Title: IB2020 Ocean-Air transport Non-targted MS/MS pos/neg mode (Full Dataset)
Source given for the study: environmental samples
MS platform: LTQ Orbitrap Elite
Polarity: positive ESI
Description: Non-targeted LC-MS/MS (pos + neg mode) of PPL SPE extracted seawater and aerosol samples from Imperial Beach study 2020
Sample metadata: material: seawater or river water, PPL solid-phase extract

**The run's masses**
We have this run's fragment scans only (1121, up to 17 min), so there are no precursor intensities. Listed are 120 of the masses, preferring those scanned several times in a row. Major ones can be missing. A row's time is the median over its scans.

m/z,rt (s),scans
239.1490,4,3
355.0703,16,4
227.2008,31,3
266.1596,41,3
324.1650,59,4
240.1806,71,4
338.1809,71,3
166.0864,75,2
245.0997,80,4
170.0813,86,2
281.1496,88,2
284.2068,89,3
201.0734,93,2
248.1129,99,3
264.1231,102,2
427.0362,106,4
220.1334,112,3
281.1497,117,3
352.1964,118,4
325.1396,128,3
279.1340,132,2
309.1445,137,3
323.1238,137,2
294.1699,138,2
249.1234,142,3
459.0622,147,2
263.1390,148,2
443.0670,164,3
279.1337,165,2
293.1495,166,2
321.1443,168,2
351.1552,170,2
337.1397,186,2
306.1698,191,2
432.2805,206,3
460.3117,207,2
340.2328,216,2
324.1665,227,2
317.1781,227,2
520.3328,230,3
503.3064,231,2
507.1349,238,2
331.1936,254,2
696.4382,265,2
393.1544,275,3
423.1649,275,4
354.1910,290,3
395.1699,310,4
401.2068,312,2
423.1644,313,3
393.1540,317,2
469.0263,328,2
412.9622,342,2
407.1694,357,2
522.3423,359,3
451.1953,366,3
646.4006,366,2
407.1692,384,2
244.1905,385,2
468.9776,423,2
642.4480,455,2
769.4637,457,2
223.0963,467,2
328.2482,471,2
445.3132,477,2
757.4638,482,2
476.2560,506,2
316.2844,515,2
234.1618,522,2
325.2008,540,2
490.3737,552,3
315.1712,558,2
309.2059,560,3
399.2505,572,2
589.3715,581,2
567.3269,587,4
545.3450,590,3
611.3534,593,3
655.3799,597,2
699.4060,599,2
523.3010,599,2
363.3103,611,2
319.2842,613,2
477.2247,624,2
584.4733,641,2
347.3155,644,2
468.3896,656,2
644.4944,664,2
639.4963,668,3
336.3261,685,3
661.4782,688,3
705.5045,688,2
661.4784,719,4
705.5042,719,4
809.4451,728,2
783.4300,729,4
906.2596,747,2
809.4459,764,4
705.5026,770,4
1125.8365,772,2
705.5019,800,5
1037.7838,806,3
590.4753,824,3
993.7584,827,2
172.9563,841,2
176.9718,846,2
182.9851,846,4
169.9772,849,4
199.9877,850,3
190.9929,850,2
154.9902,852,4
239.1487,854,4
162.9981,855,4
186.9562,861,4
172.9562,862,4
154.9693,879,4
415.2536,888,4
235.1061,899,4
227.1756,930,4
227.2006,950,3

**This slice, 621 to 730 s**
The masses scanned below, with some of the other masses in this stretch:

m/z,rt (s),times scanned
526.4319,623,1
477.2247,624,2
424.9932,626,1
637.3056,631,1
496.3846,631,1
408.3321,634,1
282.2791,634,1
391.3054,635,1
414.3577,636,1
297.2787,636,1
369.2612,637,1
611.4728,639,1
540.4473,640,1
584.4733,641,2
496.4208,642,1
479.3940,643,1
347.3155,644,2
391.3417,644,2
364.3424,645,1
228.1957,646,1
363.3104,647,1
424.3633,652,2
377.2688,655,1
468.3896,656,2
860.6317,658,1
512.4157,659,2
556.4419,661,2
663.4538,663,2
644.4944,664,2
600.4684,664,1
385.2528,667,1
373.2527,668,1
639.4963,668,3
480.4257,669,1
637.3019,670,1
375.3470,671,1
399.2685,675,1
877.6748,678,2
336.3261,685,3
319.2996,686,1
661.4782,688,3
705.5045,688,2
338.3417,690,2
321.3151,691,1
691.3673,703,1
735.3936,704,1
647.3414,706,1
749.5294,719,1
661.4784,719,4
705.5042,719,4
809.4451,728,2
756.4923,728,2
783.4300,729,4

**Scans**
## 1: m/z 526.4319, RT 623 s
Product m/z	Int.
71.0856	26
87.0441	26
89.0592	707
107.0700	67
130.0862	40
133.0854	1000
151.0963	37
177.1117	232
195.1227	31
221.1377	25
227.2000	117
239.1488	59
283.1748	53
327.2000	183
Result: C27H60NO8+; most likely C27H56O8 as [M+NH4]+. No structure assigned. Likely class: Organooxygen compounds.
Assigned peaks: m/z 107.0700 C4H11O3+; m/z 227.2000 C14H27O2+; m/z 239.1488 C10H23O6+; m/z 283.1748 C12H27O7+; m/z 327.2000 C14H31O8+
Possible structures for C27H56O8 [M+NH4]+ (probability): 0.19 CCCCCCCCCCCCCOCCOCCOCCOCCOCCOCCOCCO; 0.10 CCCCCCCCCCCC(C)OCCOCCOCCOCCOCCOCCOCCO (in silico); 0.71 none of these

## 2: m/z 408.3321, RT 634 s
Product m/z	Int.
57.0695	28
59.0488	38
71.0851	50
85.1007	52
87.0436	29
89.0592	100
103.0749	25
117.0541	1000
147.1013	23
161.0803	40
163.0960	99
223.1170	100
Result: Likely methyl 2-[2-[2-(2-dodecoxyethoxy)ethoxy]ethoxy]acetate, CCCCCCCCCCCCOCCOCCOCCOCC(=O)OC or a close isomer (C21H42O6, [M+NH4]+). Likely class: Carboxylic acids and derivatives.
Assigned peaks: m/z 71.0851 C5H11+; m/z 85.1007 C6H13+; m/z 117.0541 C5H9O3+; m/z 163.0960 C7H15O4+; m/z 223.1170 C9H19O6+

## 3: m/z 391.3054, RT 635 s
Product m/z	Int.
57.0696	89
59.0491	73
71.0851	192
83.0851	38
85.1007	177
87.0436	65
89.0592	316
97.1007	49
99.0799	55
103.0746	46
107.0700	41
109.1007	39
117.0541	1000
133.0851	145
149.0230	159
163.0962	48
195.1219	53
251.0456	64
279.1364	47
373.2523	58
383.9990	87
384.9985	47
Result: Appears at about the same time as scan 2, and the two masses fit one molecule, C21H42O6, as [M+NH4]+ there and [M+H]+ here. So this ion is probably C21H43O6+.
Assigned peaks: m/z 57.0696 C4H9+; m/z 59.0491 C3H7O+; m/z 71.0851 C5H11+; m/z 85.1007 C6H13+; m/z 87.0436 C4H7O2+; m/z 97.1007 C7H13+; m/z 99.0799 C6H11O+; m/z 103.0746 C5H11O2+; m/z 107.0700 C4H11O3+; m/z 117.0541 C5H9O3+; m/z 163.0962 C7H15O4+; m/z 195.1219 C8H19O5+

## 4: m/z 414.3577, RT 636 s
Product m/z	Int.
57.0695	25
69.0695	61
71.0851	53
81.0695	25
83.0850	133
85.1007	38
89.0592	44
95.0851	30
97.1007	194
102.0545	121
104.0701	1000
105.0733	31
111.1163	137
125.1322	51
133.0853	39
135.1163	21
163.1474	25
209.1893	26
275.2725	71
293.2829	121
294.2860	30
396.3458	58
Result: Ion formula C24H48NO4+; adduct and structure open. Likely class: Carboxylic acids and derivatives.
Assigned peaks: m/z 69.0695 C5H9+; m/z 71.0851 C5H11+; m/z 83.0850 C6H11+; m/z 97.1007 C7H13+; m/z 102.0545 C4H8NO2+; m/z 104.0701 C4H10NO2+; m/z 111.1163 C8H15+; m/z 125.1322 C9H17+; m/z 293.2829 C20H37O+; m/z 396.3458 C24H46NO3+

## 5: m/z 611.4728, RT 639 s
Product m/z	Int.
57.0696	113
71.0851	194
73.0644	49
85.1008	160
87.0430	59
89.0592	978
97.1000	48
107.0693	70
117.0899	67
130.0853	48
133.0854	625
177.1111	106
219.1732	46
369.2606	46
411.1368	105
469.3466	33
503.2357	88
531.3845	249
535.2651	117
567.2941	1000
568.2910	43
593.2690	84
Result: C32H67O10+; most likely C32H66O10 as [M+H]+. No structure assigned. Likely class: Organooxygen compounds.
Assigned peaks: m/z 57.0696 C4H9+; m/z 71.0851 C5H11+; m/z 73.0644 C4H9O+; m/z 85.1008 C6H13+; m/z 87.0430 C4H7O2+; m/z 89.0592 C4H9O2+; m/z 97.1000 C7H13+; m/z 107.0693 C4H11O3+; m/z 117.0899 C6H13O2+; m/z 133.0854 C6H13O3+; m/z 177.1111 C8H17O4+; m/z 219.1732 C15H23O+

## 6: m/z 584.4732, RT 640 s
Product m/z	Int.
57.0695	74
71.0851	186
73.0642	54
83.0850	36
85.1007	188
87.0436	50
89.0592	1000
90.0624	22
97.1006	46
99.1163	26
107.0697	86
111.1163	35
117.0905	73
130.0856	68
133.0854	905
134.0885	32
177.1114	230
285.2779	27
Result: Ion formula C30H66NO9+; adduct and structure open. Likely class: Organooxygen compounds.
Assigned peaks: m/z 57.0695 C4H9+; m/z 71.0851 C5H11+; m/z 73.0642 C4H9O+; m/z 85.1007 C6H13+; m/z 87.0436 C4H7O2+; m/z 89.0592 C4H9O2+; m/z 97.1006 C7H13+; m/z 107.0697 C4H11O3+; m/z 117.0905 C6H13O2+; m/z 133.0854 C6H13O3+; m/z 177.1114 C8H17O4+

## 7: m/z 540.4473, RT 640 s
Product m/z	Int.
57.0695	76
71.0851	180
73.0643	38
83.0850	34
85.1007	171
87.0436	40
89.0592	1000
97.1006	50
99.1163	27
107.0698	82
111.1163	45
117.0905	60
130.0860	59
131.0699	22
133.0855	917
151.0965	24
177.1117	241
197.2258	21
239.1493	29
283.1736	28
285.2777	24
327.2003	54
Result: C28H62NO8+; most likely C28H58O8 as [M+NH4]+. No structure assigned. Likely class: Organooxygen compounds.
Assigned peaks: m/z 57.0695 C4H9+; m/z 71.0851 C5H11+; m/z 85.1007 C6H13+; m/z 97.1006 C7H13+; m/z 107.0698 C4H11O3+; m/z 111.1163 C8H15+; m/z 117.0905 C6H13O2+; m/z 327.2003 C14H31O8+
Possible structures for C28H58O8 [M+NH4]+ (probability): 0.53 CCCCCCCCCCCCCCOCCOCCOCCOCCOCCOCCOCCO; 0.47 none of these

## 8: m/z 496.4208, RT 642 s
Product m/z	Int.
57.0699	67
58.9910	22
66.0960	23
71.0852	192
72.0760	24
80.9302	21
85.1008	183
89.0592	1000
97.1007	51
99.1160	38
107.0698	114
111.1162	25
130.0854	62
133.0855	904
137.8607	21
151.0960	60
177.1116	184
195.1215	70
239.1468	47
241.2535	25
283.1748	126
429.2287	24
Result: C26H58NO7+; most likely C26H54O7 as [M+NH4]+. No structure assigned. Likely class: Organooxygen compounds.
Assigned peaks: m/z 57.0699 C4H9+; m/z 71.0852 C5H11+; m/z 85.1008 C6H13+; m/z 97.1007 C7H13+; m/z 107.0698 C4H11O3+; m/z 151.0960 C6H15O4+; m/z 195.1215 C8H19O5+; m/z 283.1748 C12H27O7+
Possible structures for C26H54O7 [M+NH4]+ (probability): 0.56 3,6,9,12,15,18-Hexaoxadotriacontan-1-ol, CCCCCCCCCCCCCCOCCOCCOCCOCCOCCOCCO; 0.44 none of these

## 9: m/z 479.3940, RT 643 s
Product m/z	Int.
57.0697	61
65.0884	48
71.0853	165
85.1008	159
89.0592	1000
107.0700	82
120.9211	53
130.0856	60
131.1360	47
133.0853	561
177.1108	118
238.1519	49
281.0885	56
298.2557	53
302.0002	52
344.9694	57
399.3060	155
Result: Appears at about the same time as scan 8, and together they fit one molecule, C26H54O7, as [M+NH4]+ there and [M+H]+ here. Tentatively 3,6,9,12,15,18-Hexaoxadotriacontan-1-ol, CCCCCCCCCCCCCCOCCOCCOCCOCCOCCOCCO or a related isomer (C26H54O7, [M+H]+). Likely class: Organooxygen compounds.
Assigned peaks: m/z 57.0697 C4H9+; m/z 71.0853 C5H11+; m/z 85.1008 C6H13+; m/z 107.0700 C4H11O3+

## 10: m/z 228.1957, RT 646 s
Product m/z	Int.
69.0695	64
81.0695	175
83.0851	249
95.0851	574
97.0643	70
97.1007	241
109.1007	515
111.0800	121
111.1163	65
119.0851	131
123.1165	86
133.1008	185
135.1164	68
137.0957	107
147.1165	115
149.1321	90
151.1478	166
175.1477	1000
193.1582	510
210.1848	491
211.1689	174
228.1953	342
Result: Ion formula C13H26NO2+; adduct and structure open. Likely class: Fatty Acyls.
Assigned peaks: m/z 69.0695 C5H9+; m/z 81.0695 C6H9+; m/z 83.0851 C6H11+; m/z 95.0851 C7H11+; m/z 97.0643 C6H9O+; m/z 97.1007 C7H13+; m/z 109.1007 C8H13+; m/z 111.0800 C7H11O+; m/z 111.1163 C8H15+; m/z 119.0851 C9H11+; m/z 123.1165 C9H15+; m/z 133.1008 C10H13+; m/z 135.1164 C10H15+; m/z 147.1165 C11H15+; m/z 149.1321 C11H17+; m/z 151.1478 C11H19+; m/z 175.1477 C13H19+; m/z 193.1582 C13H21O+; m/z 210.1848 C13H24NO+; m/z 211.1689 C13H23O2+; m/z 228.1953 precursor

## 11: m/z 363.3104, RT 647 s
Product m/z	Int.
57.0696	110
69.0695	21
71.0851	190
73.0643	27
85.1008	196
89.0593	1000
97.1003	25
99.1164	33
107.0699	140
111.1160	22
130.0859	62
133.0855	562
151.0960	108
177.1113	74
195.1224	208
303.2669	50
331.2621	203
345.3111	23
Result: Formula C20H42O5, ion [M+H]+. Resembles 3,6,9,12-Tetraoxatetracosan-1-ol (CCCCCCCCCCCCOCCOCCOCCOCCO) but not peak for peak; possibly an isomer. Chain, branch and double-bond positions are not determined.
Assigned peaks: m/z 57.0696 C4H9+; m/z 69.0695 C5H9+; m/z 71.0851 C5H11+; m/z 73.0643 C4H9O+; m/z 85.1008 C6H13+; m/z 97.1003 C7H13+; m/z 99.1164 C7H15+; m/z 107.0699 C4H11O3+; m/z 111.1160 C8H15+; m/z 151.0960 C6H15O4+; m/z 195.1224 C8H19O5+

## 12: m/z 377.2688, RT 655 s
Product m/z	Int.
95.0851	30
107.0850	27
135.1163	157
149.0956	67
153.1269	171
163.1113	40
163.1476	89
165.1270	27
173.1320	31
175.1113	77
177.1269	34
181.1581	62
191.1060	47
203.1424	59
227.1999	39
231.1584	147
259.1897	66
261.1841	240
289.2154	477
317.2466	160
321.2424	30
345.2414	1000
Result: Ion formula C23H37O4+; adduct and structure open.
Assigned peaks: m/z 135.1163 C10H15+; m/z 149.0956 C10H13O+; m/z 153.1269 C10H17O+; m/z 163.1476 C12H19+; m/z 175.1113 C12H15O+; m/z 181.1581 C12H21O+; m/z 191.1060 C12H15O2+; m/z 203.1424 C14H19O+; m/z 231.1584 C12H23O4+; m/z 259.1897 C14H27O4+; m/z 261.1841 C17H25O2+; m/z 289.2154 C19H29O2+; m/z 317.2466 C21H33O2+; m/z 345.2414 C22H33O3+

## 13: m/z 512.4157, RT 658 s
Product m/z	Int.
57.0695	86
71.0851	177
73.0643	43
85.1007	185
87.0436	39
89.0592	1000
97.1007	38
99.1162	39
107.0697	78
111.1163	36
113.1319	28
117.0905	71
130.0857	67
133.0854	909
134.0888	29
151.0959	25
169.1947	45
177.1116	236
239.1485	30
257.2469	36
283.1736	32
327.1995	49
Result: Ion formula C26H58NO8+; adduct and structure open. Likely class: Organooxygen compounds.
Assigned peaks: m/z 57.0695 C4H9+; m/z 71.0851 C5H11+; m/z 73.0643 C4H9O+; m/z 85.1007 C6H13+; m/z 89.0592 C4H9O2+; m/z 107.0697 C4H11O3+; m/z 117.0905 C6H13O2+; m/z 133.0854 C6H13O3+; m/z 169.1947 C12H25+; m/z 177.1116 C8H17O4+; m/z 327.1995 C14H31O8+

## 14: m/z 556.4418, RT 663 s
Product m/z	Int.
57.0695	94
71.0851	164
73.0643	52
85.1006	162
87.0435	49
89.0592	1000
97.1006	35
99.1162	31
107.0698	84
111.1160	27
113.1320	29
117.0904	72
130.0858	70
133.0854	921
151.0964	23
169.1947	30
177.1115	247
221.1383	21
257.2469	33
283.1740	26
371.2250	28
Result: Ion formula C28H62NO9+; adduct and structure open. Likely class: Organooxygen compounds.
Assigned peaks: m/z 57.0695 C4H9+; m/z 71.0851 C5H11+; m/z 73.0643 C4H9O+; m/z 85.1006 C6H13+; m/z 87.0435 C4H7O2+; m/z 89.0592 C4H9O2+; m/z 107.0698 C4H11O3+; m/z 117.0904 C6H13O2+; m/z 133.0854 C6H13O3+; m/z 177.1115 C8H17O4+

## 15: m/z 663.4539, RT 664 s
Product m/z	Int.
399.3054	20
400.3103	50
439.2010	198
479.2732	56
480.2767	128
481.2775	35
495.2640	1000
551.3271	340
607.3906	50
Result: [M+H]+, C42H63O4P, C(C)(C)(C)c1cc(C(C)(C)C)ccc1OP(=O)(Oc1ccc(C(C)(C)C)cc1C(C)(C)C)Oc1ccc(C(C)(C)C)cc1C(C)(C)C, Tris(2,4-di-tert-butylphenyl)phosphate [level 2]. Belongs to Organic phosphoric acids and derivatives.
Assigned peaks: m/z 439.2010 C26H32O4P+; m/z 495.2640 C30H40O4P+; m/z 551.3271 C34H48O4P+

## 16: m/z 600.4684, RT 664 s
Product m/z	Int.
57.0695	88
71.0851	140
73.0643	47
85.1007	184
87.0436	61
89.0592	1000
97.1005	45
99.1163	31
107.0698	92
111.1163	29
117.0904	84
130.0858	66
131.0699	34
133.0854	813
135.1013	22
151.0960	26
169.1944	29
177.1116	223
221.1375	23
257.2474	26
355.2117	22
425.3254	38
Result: Ion formula C30H66NO10+; adduct and structure open. Likely class: Organooxygen compounds.
Assigned peaks: m/z 57.0695 C4H9+; m/z 71.0851 C5H11+; m/z 73.0643 C4H9O+; m/z 85.1007 C6H13+; m/z 87.0436 C4H7O2+; m/z 89.0592 C4H9O2+; m/z 97.1005 C7H13+; m/z 107.0698 C4H11O3+; m/z 117.0904 C6H13O2+; m/z 133.0854 C6H13O3+; m/z 177.1116 C8H17O4+

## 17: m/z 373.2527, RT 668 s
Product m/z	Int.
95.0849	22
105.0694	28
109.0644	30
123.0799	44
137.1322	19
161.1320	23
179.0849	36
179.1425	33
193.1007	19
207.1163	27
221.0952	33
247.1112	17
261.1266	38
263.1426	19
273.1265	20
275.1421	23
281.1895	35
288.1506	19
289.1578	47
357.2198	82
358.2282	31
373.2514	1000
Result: Tentative composition C27H33O+. Possibly formed in the source.
Assigned peaks: m/z 95.0849 C7H11+; m/z 105.0694 C8H9+; m/z 109.0644 C7H9O+; m/z 123.0799 C8H11O+; m/z 137.1322 C10H17+; m/z 161.1320 C12H17+; m/z 179.0849 C14H11+; m/z 179.1425 C12H19O+; m/z 193.1007 C15H13+; m/z 207.1163 C16H15+; m/z 221.0952 C16H13O+; m/z 247.1112 C18H15O+; m/z 261.1266 C19H17O+; m/z 263.1426 C19H19O+; m/z 273.1265 C20H17O+; m/z 275.1421 C20H19O+; m/z 281.1895 C20H25O+; m/z 289.1578 C21H21O+; m/z 357.2198 C26H29O+; m/z 358.2282 C26H30O+•; m/z 373.2514 precursor

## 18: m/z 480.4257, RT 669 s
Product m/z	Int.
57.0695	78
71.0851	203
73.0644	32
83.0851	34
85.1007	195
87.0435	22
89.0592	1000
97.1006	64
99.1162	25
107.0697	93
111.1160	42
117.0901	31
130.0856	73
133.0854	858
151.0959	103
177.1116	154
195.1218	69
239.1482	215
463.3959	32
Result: C26H58NO6+; most likely C26H54O6 as [M+NH4]+. No structure assigned. Likely class: Organooxygen compounds.
Assigned peaks: m/z 57.0695 C4H9+; m/z 71.0851 C5H11+; m/z 85.1007 C6H13+; m/z 97.1006 C7H13+; m/z 107.0697 C4H11O3+; m/z 111.1160 C8H15+; m/z 151.0959 C6H15O4+; m/z 195.1218 C8H19O5+; m/z 239.1482 C10H23O6+
Possible structures for C26H54O6 [M+NH4]+ (probability): 0.48 2-[2-[2-[2-(2-hexadecoxyethoxy)ethoxy]ethoxy]ethoxy]ethanol, CCCCCCCCCCCCCCCCOCCOCCOCCOCCOCCO; 0.52 none of these

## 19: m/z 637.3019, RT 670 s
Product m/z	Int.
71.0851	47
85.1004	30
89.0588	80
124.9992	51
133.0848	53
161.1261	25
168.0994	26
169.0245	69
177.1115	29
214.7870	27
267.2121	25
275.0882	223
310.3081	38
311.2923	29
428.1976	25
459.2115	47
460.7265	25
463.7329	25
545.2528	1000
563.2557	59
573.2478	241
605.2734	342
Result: C37H41N4O6+; most likely C37H40N4O6 as [M+H]+. No structure assigned. Likely class: Tetrapyrroles and derivatives.
Assigned peaks: m/z 71.0851 C5H11+; m/z 169.0245 C6H5N2O4+; m/z 275.0882 C13H13N3O4+•; m/z 545.2528 C34H33N4O3+; m/z 573.2478 C35H33N4O4+; m/z 605.2734 C36H37N4O5+

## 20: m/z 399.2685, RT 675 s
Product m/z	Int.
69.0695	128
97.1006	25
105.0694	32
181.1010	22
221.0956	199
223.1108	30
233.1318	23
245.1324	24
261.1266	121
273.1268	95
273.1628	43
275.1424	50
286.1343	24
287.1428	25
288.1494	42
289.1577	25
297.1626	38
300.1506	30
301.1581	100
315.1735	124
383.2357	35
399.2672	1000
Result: Level 4: C29H35O+.
Assigned peaks: m/z 69.0695 C5H9+; m/z 97.1006 C7H13+; m/z 105.0694 C8H9+; m/z 181.1010 C14H13+; m/z 221.0956 C16H13O+; m/z 223.1108 C16H15O+; m/z 233.1318 C18H17+; m/z 261.1266 C19H17O+; m/z 273.1268 C20H17O+; m/z 273.1628 C21H21+; m/z 275.1424 C20H19O+; m/z 286.1343 C21H18O+•; m/z 288.1494 C21H20O+•; m/z 289.1577 C21H21O+; m/z 297.1626 C23H21+; m/z 301.1581 C22H21O+; m/z 315.1735 C23H23O+; m/z 383.2357 C28H31O+; m/z 399.2672 precursor

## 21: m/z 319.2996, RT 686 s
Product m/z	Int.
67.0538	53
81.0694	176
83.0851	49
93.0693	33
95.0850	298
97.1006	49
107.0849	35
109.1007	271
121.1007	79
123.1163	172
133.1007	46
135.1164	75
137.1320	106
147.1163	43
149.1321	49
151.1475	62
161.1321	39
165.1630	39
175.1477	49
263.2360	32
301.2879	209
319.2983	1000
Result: Ion formula C22H39O+; adduct and structure open. Likely class: Fatty Acyls.
Assigned peaks: m/z 67.0538 C5H7+; m/z 81.0694 C6H9+; m/z 83.0851 C6H11+; m/z 93.0693 C7H9+; m/z 95.0850 C7H11+; m/z 97.1006 C7H13+; m/z 107.0849 C8H11+; m/z 109.1007 C8H13+; m/z 121.1007 C9H13+; m/z 123.1163 C9H15+; m/z 133.1007 C10H13+; m/z 135.1164 C10H15+; m/z 137.1320 C10H17+; m/z 147.1163 C11H15+; m/z 149.1321 C11H17+; m/z 151.1475 C11H19+; m/z 161.1321 C12H17+; m/z 165.1630 C12H21+; m/z 175.1477 C13H19+; m/z 263.2360 C18H31O+; m/z 301.2879 C22H37+; m/z 319.2983 precursor

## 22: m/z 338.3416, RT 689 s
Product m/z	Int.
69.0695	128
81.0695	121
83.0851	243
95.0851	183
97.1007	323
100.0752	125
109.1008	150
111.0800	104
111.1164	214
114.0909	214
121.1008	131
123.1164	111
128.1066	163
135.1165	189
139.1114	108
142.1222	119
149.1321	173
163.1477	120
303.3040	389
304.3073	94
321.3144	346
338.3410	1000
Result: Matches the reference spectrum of FA 22:1 amide: C22H43NO, ion [M+H]+. Belongs to fatty acid amide.
Assigned peaks: m/z 69.0695 C5H9+; m/z 81.0695 C6H9+; m/z 83.0851 C6H11+; m/z 95.0851 C7H11+; m/z 97.1007 C7H13+; m/z 100.0752 C5H10NO+; m/z 109.1008 C8H13+; m/z 111.0800 C7H11O+; m/z 111.1164 C8H15+; m/z 114.0909 C6H12NO+; m/z 121.1008 C9H13+; m/z 123.1164 C9H15+; m/z 128.1066 C7H14NO+; m/z 135.1165 C10H15+; m/z 139.1114 C9H15O+; m/z 142.1222 C8H16NO+; m/z 149.1321 C11H17+; m/z 163.1477 C12H19+; m/z 303.3040 C22H39+; m/z 321.3144 C22H41O+; m/z 338.3410 precursor

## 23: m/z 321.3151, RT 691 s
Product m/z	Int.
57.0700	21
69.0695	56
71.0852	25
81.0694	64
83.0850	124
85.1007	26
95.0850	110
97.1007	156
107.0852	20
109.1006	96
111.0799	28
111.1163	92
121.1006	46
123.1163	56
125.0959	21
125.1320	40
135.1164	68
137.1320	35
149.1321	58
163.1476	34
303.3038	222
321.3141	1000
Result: Elutes with scan 22, and the two masses fit one molecule, C22H43NO, as [M+H]+ there and [M+H-NH3]+ here. That would make the ion C22H41O+.
Assigned peaks: m/z 57.0700 C4H9+; m/z 69.0695 C5H9+; m/z 71.0852 C5H11+; m/z 81.0694 C6H9+; m/z 83.0850 C6H11+; m/z 85.1007 C6H13+; m/z 95.0850 C7H11+; m/z 97.1007 C7H13+; m/z 107.0852 C8H11+; m/z 109.1006 C8H13+; m/z 111.0799 C7H11O+; m/z 111.1163 C8H15+; m/z 121.1006 C9H13+; m/z 123.1163 C9H15+; m/z 125.0959 C8H13O+; m/z 125.1320 C9H17+; m/z 135.1164 C10H15+; m/z 137.1320 C10H17+; m/z 149.1321 C11H17+; m/z 163.1476 C12H19+; m/z 303.3038 C22H39+; m/z 321.3141 precursor

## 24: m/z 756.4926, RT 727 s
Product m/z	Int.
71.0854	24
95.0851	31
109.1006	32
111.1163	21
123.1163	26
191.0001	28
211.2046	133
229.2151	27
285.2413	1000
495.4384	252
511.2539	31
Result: SQDG 14:0_14:0, C37H70O12S, [M+NH4]+; sulfoquinovosyldiacylglycerol by its class-specific fragments. The spectrum gives chain length, not branching or attachment site.
Assigned peaks: m/z 211.2046 C14H27O+; m/z 285.2413 C17H33O3+; m/z 495.4384 C31H59O4+

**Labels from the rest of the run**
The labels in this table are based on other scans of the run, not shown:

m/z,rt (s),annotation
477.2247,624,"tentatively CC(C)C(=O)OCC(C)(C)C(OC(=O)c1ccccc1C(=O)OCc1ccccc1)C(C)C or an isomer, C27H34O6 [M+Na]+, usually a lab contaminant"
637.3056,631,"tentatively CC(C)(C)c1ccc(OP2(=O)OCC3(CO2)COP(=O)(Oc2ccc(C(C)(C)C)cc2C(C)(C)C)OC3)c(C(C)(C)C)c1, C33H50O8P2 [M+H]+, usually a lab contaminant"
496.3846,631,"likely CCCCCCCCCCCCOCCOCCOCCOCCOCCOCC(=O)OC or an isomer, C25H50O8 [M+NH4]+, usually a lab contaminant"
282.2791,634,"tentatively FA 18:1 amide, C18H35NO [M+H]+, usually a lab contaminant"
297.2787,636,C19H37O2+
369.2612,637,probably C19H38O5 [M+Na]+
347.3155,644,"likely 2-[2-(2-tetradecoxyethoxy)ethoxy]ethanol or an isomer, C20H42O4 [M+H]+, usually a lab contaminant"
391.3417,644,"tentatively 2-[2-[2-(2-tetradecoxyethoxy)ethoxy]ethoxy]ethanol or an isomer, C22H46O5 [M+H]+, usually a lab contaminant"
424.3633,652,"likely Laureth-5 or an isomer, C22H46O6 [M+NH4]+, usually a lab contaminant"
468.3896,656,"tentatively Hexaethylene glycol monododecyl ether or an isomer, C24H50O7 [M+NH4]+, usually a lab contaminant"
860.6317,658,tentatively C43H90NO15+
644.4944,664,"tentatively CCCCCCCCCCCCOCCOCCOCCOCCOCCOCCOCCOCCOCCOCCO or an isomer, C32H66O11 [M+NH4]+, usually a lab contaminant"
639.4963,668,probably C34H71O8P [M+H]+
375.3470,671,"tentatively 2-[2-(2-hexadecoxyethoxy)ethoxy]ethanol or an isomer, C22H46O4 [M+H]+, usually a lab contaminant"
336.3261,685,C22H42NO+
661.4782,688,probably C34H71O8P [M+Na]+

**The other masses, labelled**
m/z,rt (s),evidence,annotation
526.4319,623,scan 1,probably C27H56O8 [M+NH4]+
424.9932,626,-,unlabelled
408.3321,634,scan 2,"likely methyl 2-[2-[2-(2-dodecoxyethoxy)ethoxy]ethoxy]acetate or an isomer, C21H42O6 [M+NH4]+, usually a lab contaminant"
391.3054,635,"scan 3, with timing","probably [M+H]+ of the molecule that gives 408.3321 (C21H42O6), usually a lab contaminant"
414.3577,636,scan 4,C24H48NO4+
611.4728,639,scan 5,probably C32H66O10 [M+H]+
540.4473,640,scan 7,probably C28H58O8 [M+NH4]+
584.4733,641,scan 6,C30H66NO9+
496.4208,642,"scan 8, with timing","probably [M+NH4]+ of the molecule that gives 479.3940 (tentatively 3,6,9,12,15,18-Hexaoxadotriacontan-1-ol or an isomer), usually a lab contaminant"
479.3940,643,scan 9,"tentatively 3,6,9,12,15,18-Hexaoxadotriacontan-1-ol or an isomer, C26H54O7 [M+H]+, usually a lab contaminant"
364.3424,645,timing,"probably [M+NH4]+ of the molecule that gives 347.3155 (likely 2-[2-(2-tetradecoxyethoxy)ethoxy]ethanol or an isomer), usually a lab contaminant"
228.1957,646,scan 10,C13H26NO2+
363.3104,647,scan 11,"tentatively 3,6,9,12-Tetraoxatetracosan-1-ol or an isomer, C20H42O5 [M+H]+, usually a lab contaminant"
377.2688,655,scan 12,C23H37O4+
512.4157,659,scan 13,"C26H58NO8+, in a PEG-type series, so probably a contaminant"
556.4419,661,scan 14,"C28H62NO9+, in a PEG-type series, so probably a contaminant"
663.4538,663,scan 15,"putatively Tris(2,4-di-tert-butylphenyl)phosphate, C42H63O4P [M+H]+, usually a lab contaminant"
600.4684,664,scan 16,"C30H66NO10+, in a PEG-type series, so probably a contaminant"
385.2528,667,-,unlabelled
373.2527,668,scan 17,tentatively C27H33O+
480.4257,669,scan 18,probably C26H54O6 [M+NH4]+
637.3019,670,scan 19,probably C37H40N4O6 [M+H]+
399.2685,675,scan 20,C29H35O+
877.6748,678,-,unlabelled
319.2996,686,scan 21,C22H39O+
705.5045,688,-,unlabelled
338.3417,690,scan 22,"putatively FA 22:1 amide, C22H43NO [M+H]+, usually a lab contaminant"
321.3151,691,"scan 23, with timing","probably [M+H-NH3]+ of the molecule that gives 338.3417 (putatively FA 22:1 amide), usually a lab contaminant"
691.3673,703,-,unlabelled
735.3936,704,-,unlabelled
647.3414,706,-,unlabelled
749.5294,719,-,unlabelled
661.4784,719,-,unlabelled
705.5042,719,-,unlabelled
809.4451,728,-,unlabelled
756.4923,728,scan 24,"SQDG 14:0_14:0, C37H70O12S [M+NH4]+"
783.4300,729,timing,probably [M+2Na-H]+ of the molecule that gives 756.4923 (SQDG 14:0_14:0)

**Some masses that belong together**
- At 634 s, 2 masses probably come from one molecule, likely methyl 2-[2-[2-(2-dodecoxyethoxy)ethoxy]ethoxy]acetate or an isomer (C21H42O6), usually a lab contaminant: 408.3321 [M+NH4]+ and 391.3054 [M+H]+.
- At 643 s, 2 masses probably come from one molecule, tentatively 3,6,9,12,15,18-Hexaoxadotriacontan-1-ol or an isomer (C26H54O7), usually a lab contaminant: 479.3940 [M+H]+ and 496.4208 [M+NH4]+.
- At 644 s, 2 masses probably come from one molecule, likely 2-[2-(2-tetradecoxyethoxy)ethoxy]ethanol or an isomer (C20H42O4), usually a lab contaminant: 347.3155 [M+H]+ and 364.3424 [M+NH4]+.
- At 690 s, 2 masses probably come from one molecule, putatively FA 22:1 amide (C22H43NO), usually a lab contaminant: 338.3417 [M+H]+ and 321.3151 [M+H-NH3]+.
- At 728 s, 2 masses probably come from one molecule, SQDG 14:0_14:0 (C37H70O12S): 756.4923 [M+NH4]+ and 783.4300 [M+2Na-H]+.